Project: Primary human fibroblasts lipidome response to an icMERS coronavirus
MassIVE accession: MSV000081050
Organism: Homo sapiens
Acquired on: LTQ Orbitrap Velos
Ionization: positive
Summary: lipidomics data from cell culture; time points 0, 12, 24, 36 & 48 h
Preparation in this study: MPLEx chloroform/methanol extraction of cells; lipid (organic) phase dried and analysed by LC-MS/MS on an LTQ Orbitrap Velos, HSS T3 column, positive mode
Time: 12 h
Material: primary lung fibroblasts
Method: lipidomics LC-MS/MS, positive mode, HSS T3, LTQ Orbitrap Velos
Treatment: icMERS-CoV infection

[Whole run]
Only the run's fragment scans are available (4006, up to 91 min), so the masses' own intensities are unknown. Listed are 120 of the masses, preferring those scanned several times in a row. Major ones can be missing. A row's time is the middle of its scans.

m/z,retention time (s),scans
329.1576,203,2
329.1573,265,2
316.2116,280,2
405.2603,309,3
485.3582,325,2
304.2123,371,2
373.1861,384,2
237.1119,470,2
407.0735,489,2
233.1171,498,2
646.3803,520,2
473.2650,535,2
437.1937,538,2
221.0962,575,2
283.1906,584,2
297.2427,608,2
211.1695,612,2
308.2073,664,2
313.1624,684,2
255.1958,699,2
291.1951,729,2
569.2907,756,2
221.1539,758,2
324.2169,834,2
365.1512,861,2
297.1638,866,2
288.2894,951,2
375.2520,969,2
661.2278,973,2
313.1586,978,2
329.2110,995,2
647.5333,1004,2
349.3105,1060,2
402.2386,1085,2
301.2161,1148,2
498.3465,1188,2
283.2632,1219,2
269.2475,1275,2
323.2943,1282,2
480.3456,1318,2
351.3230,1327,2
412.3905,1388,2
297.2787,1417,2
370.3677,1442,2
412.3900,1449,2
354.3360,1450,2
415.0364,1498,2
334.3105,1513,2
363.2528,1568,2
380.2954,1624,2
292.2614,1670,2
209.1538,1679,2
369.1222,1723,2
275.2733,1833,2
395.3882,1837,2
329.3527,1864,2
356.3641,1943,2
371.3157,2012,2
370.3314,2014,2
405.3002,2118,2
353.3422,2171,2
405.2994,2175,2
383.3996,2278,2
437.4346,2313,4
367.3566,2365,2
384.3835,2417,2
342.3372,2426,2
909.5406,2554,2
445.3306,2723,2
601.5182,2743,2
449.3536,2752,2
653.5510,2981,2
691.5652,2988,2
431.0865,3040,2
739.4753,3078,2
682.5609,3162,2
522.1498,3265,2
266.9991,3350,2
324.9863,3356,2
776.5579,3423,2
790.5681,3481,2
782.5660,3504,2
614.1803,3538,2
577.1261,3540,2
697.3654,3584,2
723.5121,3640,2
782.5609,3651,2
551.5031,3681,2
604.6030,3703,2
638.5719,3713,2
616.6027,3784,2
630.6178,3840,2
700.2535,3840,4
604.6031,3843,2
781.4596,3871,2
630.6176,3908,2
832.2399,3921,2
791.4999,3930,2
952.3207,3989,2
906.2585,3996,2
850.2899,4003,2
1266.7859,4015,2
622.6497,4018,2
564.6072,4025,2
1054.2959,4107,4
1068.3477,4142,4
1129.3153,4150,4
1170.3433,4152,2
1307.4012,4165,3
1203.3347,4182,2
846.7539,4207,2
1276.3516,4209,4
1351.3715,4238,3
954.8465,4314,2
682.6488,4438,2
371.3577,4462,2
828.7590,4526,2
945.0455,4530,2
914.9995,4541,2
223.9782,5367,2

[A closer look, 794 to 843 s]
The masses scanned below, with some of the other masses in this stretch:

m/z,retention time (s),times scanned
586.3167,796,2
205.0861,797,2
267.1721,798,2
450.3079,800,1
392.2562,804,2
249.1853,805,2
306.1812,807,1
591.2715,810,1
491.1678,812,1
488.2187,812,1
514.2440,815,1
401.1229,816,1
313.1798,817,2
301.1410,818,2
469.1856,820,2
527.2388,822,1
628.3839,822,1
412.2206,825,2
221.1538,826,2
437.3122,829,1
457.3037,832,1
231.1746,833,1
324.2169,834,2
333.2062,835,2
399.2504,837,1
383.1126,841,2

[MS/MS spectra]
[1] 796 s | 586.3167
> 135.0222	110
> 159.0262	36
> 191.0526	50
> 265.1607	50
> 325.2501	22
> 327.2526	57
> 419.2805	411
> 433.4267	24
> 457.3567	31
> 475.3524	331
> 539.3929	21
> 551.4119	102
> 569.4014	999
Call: Composition C36H44NO6+; not identified further. A better scan would help confirm this. Some main peaks are unassigned, so the spectrum may be mixed.

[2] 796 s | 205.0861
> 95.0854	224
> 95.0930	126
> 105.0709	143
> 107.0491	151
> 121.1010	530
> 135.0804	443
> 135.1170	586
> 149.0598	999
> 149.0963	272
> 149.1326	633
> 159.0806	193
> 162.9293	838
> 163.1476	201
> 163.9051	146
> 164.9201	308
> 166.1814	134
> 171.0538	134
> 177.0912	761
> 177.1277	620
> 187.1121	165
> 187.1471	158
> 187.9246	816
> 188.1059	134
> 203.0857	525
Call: Best ion formula, uncertain: C12H13O3+. A better scan would help confirm this.

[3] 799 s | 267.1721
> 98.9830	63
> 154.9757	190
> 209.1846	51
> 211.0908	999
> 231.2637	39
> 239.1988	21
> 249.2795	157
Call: Composition C12H28O4P+; not identified further. A better scan would help confirm this. Some main peaks are unassigned, so the spectrum may be mixed.

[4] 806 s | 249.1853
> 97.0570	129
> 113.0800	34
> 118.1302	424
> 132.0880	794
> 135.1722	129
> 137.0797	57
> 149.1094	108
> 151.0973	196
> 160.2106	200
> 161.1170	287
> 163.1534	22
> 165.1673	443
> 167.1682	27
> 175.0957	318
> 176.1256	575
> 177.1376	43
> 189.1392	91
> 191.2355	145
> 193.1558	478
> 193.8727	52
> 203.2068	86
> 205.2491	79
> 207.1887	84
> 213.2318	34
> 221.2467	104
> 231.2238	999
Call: Composition C16H25O2+; not identified further. A better scan would help confirm this. Some main peaks are unassigned, so the spectrum may be mixed.

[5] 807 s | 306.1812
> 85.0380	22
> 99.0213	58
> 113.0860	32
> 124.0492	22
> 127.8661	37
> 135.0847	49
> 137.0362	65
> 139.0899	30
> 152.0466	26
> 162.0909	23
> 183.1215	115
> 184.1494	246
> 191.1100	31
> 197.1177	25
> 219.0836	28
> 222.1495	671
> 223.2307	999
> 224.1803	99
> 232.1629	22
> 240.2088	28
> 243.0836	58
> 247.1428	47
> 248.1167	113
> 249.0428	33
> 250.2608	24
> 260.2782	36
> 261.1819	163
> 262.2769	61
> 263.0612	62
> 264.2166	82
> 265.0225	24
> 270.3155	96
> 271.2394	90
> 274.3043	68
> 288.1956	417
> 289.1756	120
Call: Best ion formula, uncertain: C16H24N3O3+. A better scan would help confirm this.

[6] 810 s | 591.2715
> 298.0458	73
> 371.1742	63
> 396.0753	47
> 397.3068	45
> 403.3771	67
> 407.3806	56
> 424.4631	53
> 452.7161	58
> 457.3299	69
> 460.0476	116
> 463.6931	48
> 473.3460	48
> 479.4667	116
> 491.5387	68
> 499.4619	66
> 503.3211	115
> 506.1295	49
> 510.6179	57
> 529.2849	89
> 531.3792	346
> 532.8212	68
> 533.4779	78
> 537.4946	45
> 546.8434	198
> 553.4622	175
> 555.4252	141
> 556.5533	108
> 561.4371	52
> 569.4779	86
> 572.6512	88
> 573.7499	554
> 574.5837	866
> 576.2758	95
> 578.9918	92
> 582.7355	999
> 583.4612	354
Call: Best ion formula, uncertain: C36H40NaO6+. Another ion of the same compound would help confirm this. Some main peaks are unassigned, so the spectrum may be mixed.

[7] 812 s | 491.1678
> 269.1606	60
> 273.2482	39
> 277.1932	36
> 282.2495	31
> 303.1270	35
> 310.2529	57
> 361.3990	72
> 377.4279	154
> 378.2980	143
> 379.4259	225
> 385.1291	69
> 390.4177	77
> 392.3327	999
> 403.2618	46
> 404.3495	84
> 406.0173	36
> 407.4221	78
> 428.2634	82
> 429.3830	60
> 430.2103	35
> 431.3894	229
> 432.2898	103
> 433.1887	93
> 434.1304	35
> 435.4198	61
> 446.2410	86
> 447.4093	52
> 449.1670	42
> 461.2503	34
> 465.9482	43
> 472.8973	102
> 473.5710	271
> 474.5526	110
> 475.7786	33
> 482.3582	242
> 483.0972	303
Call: Best ion formula, uncertain: C26H28NaO8+. Another ion of the same compound would help confirm this. Some main peaks are unassigned, so the spectrum may be mixed.

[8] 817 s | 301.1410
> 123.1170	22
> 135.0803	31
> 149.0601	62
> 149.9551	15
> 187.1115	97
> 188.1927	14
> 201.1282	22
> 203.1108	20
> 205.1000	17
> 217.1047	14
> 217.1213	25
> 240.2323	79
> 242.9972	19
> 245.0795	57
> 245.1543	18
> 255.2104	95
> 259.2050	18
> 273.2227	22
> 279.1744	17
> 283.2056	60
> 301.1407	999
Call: Best ion formula, uncertain: C16H22NaO4+.

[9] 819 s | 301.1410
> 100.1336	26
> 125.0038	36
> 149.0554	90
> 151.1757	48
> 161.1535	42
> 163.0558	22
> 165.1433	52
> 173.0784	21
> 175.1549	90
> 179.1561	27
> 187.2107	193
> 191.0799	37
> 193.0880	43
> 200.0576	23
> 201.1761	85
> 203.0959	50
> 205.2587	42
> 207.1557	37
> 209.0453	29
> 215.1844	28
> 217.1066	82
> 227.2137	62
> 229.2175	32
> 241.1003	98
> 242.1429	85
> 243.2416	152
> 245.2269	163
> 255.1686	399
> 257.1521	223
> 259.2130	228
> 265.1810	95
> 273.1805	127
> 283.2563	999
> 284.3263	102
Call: Best ion formula, uncertain: C16H22NaO4+. A better scan would help confirm this. Some main peaks are unassigned, so the spectrum may be mixed.

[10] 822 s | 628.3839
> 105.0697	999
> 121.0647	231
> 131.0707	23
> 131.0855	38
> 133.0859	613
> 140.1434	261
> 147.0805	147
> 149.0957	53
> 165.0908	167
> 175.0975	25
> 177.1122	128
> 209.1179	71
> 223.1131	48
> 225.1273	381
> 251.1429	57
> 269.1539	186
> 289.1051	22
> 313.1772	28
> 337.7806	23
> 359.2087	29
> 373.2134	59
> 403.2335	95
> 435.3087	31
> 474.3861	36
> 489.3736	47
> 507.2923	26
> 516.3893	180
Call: By mass alone: 140.1434 C9H18N+, 133.0859 C6H13O3+, 121.0647 C8H9O+, 105.0697 C8H9+. Often a marker: 133.0859 (polyethylene glycol unit); isomers are possible. No formula scored well. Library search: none.

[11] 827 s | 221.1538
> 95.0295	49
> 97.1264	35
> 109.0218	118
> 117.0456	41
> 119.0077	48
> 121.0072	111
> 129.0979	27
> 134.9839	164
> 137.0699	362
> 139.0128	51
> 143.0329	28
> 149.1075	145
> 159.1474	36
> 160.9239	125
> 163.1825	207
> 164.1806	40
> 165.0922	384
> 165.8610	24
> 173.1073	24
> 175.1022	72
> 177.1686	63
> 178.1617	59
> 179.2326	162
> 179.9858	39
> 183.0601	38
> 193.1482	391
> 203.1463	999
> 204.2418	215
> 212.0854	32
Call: Composition C14H21O2+; not identified further. A better scan would help confirm this. Some main peaks are unassigned, so the spectrum may be mixed.

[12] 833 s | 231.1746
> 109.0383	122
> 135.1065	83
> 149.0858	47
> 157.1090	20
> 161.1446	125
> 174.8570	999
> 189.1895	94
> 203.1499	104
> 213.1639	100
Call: Best ion formula, uncertain: C16H23O+. Another ion of the same compound would help confirm this. Some main peaks are unassigned, so the spectrum may be mixed.

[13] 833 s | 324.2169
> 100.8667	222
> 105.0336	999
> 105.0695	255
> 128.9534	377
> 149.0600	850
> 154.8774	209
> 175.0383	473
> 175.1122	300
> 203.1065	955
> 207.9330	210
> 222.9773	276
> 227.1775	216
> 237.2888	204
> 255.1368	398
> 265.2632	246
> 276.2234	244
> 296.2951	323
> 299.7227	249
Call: Composition C18H30NO4+; not identified further.

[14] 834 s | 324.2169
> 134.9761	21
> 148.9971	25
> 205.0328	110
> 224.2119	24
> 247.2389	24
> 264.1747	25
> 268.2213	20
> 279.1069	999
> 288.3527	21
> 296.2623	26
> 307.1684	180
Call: Best ion formula, uncertain: C18H30NO4+. Some main peaks are unassigned, so the spectrum may be mixed.

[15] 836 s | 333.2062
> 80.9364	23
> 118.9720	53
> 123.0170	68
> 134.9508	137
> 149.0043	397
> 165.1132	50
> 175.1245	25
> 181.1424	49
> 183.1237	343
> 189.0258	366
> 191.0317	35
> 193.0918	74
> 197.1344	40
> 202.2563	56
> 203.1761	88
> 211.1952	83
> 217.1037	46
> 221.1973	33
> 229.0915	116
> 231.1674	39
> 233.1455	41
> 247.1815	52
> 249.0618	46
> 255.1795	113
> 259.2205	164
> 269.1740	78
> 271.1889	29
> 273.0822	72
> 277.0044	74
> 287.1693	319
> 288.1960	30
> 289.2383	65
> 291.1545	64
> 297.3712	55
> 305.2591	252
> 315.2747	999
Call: Composition C20H29O4+; not identified further. A better scan would help confirm this. Some main peaks are unassigned, so the spectrum may be mixed.

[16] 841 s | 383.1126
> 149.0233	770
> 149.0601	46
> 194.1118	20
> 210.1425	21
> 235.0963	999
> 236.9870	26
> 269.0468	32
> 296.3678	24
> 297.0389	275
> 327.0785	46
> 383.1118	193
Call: Best ion formula, uncertain: C21H19O7+.
Fragment ions:
  383.1118 C21H19O7+ (precursor)
  297.0389 C16H9O6+ (C5H10O lost)
  235.0963 C13H15O4+
  149.0601 C9H9O2+
  149.0233 C8H5O3+

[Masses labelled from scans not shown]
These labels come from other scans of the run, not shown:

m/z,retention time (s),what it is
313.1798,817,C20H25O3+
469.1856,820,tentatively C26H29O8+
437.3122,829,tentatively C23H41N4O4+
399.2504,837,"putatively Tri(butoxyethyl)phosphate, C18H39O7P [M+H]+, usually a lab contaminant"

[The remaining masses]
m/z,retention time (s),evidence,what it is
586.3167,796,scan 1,probably C36H44NO6+ (the spectrum may be mixed)
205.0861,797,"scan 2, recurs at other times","tentatively C12H13O3+ (perhaps background, or a peak's tail)"
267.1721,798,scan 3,probably C12H28O4P+ (the spectrum may be mixed)
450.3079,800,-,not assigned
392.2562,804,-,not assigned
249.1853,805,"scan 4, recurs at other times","probably C16H25O2+ (the spectrum may be mixed) (perhaps background, or a peak's tail)"
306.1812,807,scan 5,tentatively C16H24N3O3+
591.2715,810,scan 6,tentatively C36H40NaO6+ (the spectrum may be mixed)
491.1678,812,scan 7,tentatively C26H28NaO8+ (the spectrum may be mixed)
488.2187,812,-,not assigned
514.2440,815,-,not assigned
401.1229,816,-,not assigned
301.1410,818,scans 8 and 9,tentatively C16H22NaO4+
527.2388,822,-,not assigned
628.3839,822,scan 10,not assigned
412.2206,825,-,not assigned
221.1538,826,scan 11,probably C14H21O2+ (the spectrum may be mixed)
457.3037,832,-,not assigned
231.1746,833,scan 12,tentatively C16H23O+ (the spectrum may be mixed)
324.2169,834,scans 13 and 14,probably C18H30NO4+
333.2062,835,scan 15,probably C20H29O4+ (the spectrum may be mixed)
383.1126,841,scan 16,tentatively C21H19O7+